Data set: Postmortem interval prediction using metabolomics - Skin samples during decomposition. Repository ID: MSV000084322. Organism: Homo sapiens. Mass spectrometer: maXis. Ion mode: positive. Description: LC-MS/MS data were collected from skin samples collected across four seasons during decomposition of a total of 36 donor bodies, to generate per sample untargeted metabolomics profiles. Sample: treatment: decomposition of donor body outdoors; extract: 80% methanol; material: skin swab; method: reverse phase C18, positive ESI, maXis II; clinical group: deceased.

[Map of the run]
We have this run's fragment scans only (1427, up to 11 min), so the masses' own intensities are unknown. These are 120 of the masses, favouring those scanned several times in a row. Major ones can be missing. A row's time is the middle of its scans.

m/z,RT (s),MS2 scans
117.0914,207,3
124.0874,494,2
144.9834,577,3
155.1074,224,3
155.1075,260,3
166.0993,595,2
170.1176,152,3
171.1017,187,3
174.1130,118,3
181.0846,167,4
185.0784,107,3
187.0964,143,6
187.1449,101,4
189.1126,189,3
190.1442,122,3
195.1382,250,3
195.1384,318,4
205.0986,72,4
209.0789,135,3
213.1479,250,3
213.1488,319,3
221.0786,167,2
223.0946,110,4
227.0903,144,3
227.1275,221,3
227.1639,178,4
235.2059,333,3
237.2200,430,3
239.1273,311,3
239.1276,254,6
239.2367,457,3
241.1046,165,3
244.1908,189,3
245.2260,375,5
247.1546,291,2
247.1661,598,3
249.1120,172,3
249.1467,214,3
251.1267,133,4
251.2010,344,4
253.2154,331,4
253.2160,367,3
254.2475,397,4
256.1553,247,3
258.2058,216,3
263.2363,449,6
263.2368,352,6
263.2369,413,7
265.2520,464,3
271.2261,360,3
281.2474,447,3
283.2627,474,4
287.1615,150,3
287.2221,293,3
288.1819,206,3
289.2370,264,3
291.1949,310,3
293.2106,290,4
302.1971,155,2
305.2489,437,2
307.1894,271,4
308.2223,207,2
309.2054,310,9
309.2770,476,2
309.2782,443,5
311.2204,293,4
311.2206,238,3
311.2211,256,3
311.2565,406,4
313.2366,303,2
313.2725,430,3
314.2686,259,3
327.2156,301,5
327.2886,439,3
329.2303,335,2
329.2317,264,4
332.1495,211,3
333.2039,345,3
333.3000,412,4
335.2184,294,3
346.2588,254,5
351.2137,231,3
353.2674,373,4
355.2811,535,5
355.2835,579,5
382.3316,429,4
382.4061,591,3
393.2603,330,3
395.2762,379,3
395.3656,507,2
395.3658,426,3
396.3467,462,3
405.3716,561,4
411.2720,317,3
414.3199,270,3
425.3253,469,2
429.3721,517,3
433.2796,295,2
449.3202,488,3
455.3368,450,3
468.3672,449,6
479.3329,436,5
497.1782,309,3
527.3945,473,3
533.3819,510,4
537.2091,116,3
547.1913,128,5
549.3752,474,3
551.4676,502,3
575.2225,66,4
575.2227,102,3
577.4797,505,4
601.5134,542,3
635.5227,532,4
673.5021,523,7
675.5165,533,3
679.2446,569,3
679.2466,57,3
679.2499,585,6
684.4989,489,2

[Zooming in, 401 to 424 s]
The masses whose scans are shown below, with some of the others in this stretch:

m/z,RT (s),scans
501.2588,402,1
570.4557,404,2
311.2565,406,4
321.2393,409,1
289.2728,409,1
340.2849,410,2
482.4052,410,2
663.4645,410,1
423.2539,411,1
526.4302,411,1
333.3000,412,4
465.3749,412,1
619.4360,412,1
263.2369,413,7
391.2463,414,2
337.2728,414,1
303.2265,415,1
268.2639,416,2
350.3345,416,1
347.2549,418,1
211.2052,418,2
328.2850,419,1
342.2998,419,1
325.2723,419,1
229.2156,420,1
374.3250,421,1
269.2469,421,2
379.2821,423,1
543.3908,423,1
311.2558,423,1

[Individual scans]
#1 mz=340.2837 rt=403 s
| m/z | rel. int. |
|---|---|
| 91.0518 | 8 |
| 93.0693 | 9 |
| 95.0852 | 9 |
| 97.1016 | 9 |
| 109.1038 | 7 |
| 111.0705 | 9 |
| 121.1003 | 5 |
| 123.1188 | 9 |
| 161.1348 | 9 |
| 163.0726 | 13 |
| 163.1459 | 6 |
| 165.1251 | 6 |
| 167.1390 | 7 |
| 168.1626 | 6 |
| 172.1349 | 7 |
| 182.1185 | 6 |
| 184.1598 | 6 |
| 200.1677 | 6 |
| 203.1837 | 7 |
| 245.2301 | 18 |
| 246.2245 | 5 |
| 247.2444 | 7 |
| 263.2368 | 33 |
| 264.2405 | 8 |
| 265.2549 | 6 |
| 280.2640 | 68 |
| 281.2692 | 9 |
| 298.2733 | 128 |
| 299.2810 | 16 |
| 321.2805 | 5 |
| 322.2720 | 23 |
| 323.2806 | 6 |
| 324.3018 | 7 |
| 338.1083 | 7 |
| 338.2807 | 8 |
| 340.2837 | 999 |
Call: Likely formula C20H37NO3 ([M+H]+, ion C20H38NO3+). Confidence 0.78.
Peak assignments:
- 93.0693 C7H9+
- 95.0852 C7H11+
- 97.1016 C7H13+
- 121.1003 C9H13+
- 172.1349 C9H18NO2+
- 182.1185 C10H16NO2+
- 246.2245 C17H28N+
- 247.2444 C18H31+ loss of C2H7NO3
- 263.2368 C18H31O+ loss of C2H7NO2
- 265.2549 C18H33O+ loss of C2H5NO2
- 280.2640 C18H34NO+ loss of C2H4O2
- 298.2733 C18H36NO2+ loss of C2H2O
- 322.2720 C20H36NO2+ loss of H2O
- 340.2837 C20H38NO3+ (precursor)

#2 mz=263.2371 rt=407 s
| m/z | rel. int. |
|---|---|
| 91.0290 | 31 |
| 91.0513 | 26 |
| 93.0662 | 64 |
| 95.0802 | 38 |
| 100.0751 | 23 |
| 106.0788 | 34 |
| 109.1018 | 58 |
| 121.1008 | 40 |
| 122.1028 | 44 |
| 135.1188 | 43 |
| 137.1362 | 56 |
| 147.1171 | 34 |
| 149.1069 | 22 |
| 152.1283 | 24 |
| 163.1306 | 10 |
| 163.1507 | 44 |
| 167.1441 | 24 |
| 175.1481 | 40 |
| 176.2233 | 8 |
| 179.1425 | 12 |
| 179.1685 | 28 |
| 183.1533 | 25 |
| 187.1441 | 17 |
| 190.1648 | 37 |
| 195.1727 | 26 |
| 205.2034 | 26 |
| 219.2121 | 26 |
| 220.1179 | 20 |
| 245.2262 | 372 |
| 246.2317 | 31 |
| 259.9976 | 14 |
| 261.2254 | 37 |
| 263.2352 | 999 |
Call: Ion formula C18H31O+; adduct and structure open. Confidence 0.98.
Peak assignments:
- 109.1018 C8H13+
- 121.1008 C9H13+
- 147.1171 C11H15+
- 167.1441 C11H19O+ loss of C7H12
- 175.1481 C13H19+ loss of C5H12O
- 195.1727 C13H23O+ loss of C5H8
- 219.2121 C16H27+ loss of C2H4O
- 245.2262 C18H29+ loss of H2O
- 263.2352 C18H31O+ (precursor)

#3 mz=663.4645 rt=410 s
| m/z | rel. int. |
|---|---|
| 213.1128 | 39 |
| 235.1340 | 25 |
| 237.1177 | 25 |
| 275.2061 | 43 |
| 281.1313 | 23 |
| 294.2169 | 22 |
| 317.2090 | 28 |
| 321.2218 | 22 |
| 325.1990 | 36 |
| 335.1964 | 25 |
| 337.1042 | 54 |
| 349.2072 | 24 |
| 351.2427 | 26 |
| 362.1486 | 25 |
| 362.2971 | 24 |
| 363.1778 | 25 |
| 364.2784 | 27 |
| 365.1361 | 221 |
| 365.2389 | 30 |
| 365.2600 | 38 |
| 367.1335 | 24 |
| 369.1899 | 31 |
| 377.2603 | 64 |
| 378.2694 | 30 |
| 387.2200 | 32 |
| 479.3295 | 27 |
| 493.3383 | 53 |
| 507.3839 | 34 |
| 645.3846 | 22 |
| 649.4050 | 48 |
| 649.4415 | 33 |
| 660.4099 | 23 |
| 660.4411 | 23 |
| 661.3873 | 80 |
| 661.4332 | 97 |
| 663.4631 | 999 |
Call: Ion formula probably C33H68NaO11+. This ion alone may not settle the call.

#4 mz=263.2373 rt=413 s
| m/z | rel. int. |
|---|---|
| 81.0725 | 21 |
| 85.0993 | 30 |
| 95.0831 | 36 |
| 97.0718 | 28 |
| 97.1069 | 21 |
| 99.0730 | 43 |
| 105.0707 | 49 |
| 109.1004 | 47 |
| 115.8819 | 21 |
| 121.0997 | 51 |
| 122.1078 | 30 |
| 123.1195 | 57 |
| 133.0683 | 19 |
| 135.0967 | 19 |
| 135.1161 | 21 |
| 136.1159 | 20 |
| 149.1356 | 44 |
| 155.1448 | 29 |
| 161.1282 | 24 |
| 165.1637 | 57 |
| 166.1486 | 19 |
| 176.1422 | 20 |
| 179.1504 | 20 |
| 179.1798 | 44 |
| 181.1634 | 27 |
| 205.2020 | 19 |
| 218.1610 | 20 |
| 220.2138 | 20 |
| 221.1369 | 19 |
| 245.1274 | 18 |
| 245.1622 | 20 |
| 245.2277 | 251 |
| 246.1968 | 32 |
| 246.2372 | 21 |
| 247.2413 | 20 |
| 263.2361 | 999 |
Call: Ion formula C18H31O+; adduct and structure open. Confidence 0.97.
Peak assignments:
- 105.0707 C8H9+
- 109.1004 C8H13+
- 121.0997 C9H13+
- 135.1161 C10H15+
- 155.1448 C10H19O+
- 165.1637 C12H21+ loss of C6H10O
- 179.1798 C13H23+ loss of C5H8O
- 245.2277 C18H29+ loss of H2O
- 263.2361 C18H31O+ (precursor)

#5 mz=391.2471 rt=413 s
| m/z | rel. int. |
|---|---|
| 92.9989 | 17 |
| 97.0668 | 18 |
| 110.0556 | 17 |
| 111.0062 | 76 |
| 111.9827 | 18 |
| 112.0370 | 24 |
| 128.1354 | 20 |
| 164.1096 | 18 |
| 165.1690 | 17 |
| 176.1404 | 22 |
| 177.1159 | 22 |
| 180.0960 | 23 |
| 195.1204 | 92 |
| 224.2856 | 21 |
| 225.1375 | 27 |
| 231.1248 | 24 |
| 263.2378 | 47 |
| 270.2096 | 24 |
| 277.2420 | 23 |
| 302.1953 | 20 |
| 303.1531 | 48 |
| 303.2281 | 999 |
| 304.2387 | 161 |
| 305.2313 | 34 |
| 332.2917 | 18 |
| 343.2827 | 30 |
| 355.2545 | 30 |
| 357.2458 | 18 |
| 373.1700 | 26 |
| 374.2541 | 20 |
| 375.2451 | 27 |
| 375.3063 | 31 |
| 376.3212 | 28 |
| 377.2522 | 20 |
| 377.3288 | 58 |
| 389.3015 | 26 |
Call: Ion formula probably C23H35O5+. Much of the strong signal is not assigned to this ion.

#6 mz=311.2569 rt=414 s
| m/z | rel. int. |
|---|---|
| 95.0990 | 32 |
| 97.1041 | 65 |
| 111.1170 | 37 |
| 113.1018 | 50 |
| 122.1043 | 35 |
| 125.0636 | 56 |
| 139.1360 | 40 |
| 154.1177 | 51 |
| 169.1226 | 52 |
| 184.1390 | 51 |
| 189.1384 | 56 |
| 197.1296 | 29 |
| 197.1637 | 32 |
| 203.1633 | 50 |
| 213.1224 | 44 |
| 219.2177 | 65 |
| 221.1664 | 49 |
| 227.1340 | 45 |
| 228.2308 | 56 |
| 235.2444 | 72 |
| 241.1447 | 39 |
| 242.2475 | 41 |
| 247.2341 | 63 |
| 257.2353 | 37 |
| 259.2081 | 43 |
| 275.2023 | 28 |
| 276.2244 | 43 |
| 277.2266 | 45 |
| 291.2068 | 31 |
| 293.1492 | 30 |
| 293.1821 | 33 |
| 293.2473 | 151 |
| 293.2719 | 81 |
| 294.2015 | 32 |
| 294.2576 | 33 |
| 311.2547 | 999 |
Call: Ion formula probably C19H35O3+.

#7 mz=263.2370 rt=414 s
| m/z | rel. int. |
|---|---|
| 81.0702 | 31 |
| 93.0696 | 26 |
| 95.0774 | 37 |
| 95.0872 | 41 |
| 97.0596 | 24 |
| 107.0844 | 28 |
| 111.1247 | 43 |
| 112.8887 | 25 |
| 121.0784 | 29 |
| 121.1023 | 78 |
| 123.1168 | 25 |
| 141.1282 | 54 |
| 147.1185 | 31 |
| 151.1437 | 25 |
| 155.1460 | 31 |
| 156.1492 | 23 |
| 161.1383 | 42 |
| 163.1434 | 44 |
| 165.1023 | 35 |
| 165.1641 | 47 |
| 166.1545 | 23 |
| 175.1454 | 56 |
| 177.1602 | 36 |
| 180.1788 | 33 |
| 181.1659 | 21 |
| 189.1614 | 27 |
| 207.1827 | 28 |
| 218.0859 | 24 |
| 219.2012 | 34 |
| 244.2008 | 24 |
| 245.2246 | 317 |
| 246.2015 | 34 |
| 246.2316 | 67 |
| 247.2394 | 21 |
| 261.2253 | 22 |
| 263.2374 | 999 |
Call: Ion formula C18H31O+; adduct and structure open. Confidence 0.96.
Peak assignments:
- 81.0702 C6H9+
- 93.0696 C7H9+
- 95.0872 C7H11+
- 107.0844 C8H11+
- 121.1023 C9H13+
- 123.1168 C9H15+
- 141.1282 C9H17O+
- 147.1185 C11H15+
- 165.1641 C12H21+ loss of C6H10O
- 245.2246 C18H29+ loss of H2O
- 263.2374 C18H31O+ (precursor)

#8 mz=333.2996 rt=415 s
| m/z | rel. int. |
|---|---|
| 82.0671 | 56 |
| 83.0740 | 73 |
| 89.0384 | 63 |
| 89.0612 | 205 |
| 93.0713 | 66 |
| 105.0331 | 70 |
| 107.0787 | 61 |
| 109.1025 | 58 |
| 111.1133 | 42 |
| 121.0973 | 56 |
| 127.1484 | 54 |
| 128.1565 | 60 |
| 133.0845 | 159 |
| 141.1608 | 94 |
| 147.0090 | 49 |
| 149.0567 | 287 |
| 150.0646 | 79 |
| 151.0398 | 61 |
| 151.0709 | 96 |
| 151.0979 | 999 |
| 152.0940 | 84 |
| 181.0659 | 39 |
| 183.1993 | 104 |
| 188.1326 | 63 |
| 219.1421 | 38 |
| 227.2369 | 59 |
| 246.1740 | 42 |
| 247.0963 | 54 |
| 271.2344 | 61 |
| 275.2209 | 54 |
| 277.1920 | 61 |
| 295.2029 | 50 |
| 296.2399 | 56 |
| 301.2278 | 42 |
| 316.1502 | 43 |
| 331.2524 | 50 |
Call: Ion formula probably C19H41O4+. Confidence 0.64.
Peak assignments:
- 93.0713 C7H9+
- 109.1025 C8H13+
- 127.1484 C9H19+
- 151.0979 C6H15O4+
- 227.2369 C15H31O+
- 275.2209 C15H31O4+ loss of C4H10
Candidates for C19H40O4 [M+H]+, with the chance of each:
- 2-[2-(2-tridecoxyethoxy)ethoxy]ethanol, CCCCCCCCCCCCCOCCOCCOCCO 0.38
- 2-[2-(2-tridecan-2-yloxyethoxy)ethoxy]ethanol, CCCCCCCCCCCC(C)OCCOCCOCCO 0.03
- 2-[2-(2-tridecan-6-yloxyethoxy)ethoxy]ethanol, CCCCCCCC(CCCCC)OCCOCCOCCO 0.03
- other 0.56

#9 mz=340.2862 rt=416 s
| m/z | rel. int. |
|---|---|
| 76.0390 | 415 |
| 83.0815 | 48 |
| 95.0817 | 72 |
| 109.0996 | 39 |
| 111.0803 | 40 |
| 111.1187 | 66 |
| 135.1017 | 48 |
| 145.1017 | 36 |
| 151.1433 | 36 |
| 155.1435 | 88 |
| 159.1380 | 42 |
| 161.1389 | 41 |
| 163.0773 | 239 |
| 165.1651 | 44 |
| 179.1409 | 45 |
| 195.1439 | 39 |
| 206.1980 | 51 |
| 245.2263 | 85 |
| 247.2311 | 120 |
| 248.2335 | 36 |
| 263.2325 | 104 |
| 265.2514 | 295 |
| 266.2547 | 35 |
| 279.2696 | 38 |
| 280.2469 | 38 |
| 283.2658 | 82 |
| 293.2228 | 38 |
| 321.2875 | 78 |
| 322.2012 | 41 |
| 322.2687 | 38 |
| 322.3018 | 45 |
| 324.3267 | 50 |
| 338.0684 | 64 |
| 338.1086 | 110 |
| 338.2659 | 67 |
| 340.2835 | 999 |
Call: Tentatively the lipid FA 18:1 amide of glycine (C20H37NO3, [M+H]+). Confidence 0.52.
Peak assignments:
- 76.0390 C2H6NO2+
- 109.0996 C8H13+
- 111.0803 C7H11O+
- 111.1187 C8H15+
- 135.1017 C6H15O3+
- 145.1017 C11H13+
- 155.1435 C10H19O+
- 159.1380 C9H19O2+
- 165.1651 C12H21+
- 245.2263 C18H29+
- 265.2514 C18H33O+ loss of C2H5NO2
- 279.2696 C19H35O+ loss of CH3NO2
- 283.2658 C18H35O2+ loss of C2H3NO
- 340.2835 C20H38NO3+ (precursor)

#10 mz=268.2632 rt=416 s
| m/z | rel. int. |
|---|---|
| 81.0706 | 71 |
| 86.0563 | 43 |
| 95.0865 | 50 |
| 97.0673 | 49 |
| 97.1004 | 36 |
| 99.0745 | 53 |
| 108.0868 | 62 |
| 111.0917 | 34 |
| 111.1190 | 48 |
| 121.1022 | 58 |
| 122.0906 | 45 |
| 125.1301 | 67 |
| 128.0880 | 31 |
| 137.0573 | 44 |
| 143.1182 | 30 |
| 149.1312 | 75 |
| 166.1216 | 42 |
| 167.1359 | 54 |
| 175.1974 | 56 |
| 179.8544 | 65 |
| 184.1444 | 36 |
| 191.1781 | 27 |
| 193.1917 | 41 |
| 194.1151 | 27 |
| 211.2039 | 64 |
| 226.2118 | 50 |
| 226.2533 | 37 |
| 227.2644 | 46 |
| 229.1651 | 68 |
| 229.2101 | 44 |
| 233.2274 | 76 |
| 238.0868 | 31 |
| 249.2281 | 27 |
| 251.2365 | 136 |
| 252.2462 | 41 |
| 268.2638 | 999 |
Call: Ion formula probably C17H34NO+.

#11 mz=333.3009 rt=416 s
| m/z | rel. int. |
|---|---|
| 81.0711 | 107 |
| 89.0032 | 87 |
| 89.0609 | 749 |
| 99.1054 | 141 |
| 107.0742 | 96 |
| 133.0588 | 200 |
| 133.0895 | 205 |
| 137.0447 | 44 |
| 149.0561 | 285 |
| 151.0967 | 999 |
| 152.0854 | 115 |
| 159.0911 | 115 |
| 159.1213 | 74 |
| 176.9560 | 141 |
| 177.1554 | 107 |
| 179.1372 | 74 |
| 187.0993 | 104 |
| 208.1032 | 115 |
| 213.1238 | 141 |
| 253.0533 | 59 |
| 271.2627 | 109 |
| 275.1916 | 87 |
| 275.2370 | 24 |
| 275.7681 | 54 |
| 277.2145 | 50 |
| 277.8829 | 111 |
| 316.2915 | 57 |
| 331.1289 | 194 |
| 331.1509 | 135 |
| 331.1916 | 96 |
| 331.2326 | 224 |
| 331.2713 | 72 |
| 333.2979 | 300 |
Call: Ion formula probably C19H41O4+.

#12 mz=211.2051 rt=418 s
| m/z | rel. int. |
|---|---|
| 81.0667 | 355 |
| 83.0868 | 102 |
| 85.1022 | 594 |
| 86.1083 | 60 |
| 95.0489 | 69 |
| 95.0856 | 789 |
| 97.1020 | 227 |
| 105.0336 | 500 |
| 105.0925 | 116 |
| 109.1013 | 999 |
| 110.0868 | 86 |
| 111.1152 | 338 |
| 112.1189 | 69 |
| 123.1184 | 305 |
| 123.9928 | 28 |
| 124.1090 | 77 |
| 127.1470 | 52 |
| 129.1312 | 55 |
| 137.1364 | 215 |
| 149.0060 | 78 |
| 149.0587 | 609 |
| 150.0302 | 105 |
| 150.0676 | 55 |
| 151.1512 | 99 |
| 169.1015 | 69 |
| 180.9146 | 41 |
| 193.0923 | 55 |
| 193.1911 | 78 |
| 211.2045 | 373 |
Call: Ion formula C14H27O+; adduct and structure open. Confidence 0.99.
Peak assignments:
- 83.0868 C6H11+
- 85.1022 C6H13+
- 95.0856 C7H11+
- 97.1020 C7H13+
- 109.1013 C8H13+
- 111.1152 C8H15+
- 123.1184 C9H15+ loss of C5H12O
- 127.1470 C9H19+ loss of C5H8O
- 211.2045 C14H27O+ (precursor)

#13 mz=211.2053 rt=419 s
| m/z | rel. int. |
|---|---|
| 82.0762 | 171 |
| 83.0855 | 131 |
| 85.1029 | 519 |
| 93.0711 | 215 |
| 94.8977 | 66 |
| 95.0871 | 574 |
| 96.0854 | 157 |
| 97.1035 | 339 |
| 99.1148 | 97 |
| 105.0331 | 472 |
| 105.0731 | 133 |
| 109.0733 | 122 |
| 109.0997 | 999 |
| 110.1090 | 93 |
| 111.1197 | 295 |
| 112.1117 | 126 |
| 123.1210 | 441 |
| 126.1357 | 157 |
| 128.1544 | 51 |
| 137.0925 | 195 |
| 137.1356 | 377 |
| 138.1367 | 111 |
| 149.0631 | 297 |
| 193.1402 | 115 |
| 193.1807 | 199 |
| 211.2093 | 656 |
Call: Fragments with one fitting formula: 95.0871 C7H11+, 85.1029 C6H13+, 83.0855 C6H11+.

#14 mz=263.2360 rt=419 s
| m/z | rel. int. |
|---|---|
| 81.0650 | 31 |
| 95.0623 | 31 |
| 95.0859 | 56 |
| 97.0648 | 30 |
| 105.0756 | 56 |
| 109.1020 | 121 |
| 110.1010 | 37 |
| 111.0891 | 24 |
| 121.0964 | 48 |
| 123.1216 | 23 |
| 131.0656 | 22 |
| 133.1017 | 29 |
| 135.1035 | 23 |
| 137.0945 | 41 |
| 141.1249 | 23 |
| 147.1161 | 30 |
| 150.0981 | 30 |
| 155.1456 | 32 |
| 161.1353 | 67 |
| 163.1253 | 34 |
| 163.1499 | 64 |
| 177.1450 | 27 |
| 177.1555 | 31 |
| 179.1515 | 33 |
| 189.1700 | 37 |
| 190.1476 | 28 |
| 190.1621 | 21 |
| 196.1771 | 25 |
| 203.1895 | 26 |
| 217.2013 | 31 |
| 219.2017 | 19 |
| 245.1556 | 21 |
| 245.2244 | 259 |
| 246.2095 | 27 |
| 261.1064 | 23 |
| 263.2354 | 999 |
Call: Ion formula probably C18H31O+. Confidence 0.90.
Peak assignments:
- 95.0859 C7H11+
- 97.0648 C6H9O+
- 109.1020 C8H13+
- 133.1017 C10H13+
- 137.0945 C9H13O+
- 147.1161 C11H15+
- 163.1499 C12H19+
- 245.2244 C18H29+ loss of H2O
- 263.2354 C18H31O+ (precursor)

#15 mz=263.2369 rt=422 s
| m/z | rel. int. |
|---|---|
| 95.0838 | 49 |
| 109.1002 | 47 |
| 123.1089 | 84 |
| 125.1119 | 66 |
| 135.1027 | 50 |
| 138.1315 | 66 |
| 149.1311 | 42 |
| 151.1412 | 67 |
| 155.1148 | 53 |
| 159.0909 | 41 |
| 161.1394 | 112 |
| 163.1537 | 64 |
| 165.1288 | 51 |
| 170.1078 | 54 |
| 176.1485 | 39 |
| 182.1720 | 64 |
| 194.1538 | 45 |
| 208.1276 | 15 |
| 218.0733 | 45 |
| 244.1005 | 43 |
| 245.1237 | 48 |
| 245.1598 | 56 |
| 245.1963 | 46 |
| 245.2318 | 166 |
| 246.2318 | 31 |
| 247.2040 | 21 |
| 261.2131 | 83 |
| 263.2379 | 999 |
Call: Ion formula C18H31O+; adduct and structure open. A better scan would help confirm this.

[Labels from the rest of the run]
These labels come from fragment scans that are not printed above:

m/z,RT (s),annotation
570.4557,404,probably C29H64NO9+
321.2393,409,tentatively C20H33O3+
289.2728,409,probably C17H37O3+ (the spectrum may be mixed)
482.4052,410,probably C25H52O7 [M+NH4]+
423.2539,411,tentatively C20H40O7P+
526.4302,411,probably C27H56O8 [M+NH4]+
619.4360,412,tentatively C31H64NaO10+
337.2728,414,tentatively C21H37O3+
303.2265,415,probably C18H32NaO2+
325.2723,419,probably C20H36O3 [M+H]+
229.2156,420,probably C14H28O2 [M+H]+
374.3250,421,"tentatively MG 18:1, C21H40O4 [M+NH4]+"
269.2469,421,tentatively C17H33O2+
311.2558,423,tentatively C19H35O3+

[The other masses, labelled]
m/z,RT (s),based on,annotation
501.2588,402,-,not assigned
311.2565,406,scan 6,tentatively C19H35O3+
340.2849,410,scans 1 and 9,"tentatively FA 18:1 amide of glycine, C20H37NO3 [M+H]+"
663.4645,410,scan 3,tentatively C33H68NaO11+
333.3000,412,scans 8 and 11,tentatively C19H41O4+
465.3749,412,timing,probably [M+H]+ of the molecule that gives 482.4052 (C25H52O7)
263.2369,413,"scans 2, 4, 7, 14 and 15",C18H31O+
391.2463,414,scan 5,tentatively C23H35O5+ (the spectrum may be mixed)
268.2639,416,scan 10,tentatively C17H34NO+
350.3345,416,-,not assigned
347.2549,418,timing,probably [M+Na]+ of the molecule that gives 325.2723 (C20H36O3)
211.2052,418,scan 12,C14H27O+
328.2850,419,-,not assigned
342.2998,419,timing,probably [M+NH4]+ of the molecule that gives 325.2723 (C20H36O3)
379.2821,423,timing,probably [M+Na]+ of the molecule that gives 374.3250 (tentatively MG 18:1)
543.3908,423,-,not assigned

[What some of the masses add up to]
- At 410 s, 2 masses probably come from one molecule, C25H52O7: 482.4052 [M+NH4]+ and 465.3749 [M+H]+.
- At 419 s, 3 masses probably come from one molecule, C20H36O3: 325.2723 [M+H]+, 347.2549 [M+Na]+ and 342.2998 [M+NH4]+.
- At 421 s, 2 masses probably come from one molecule, tentatively MG 18:1 (C21H40O4): 374.3250 [M+NH4]+ and 379.2821 [M+Na]+.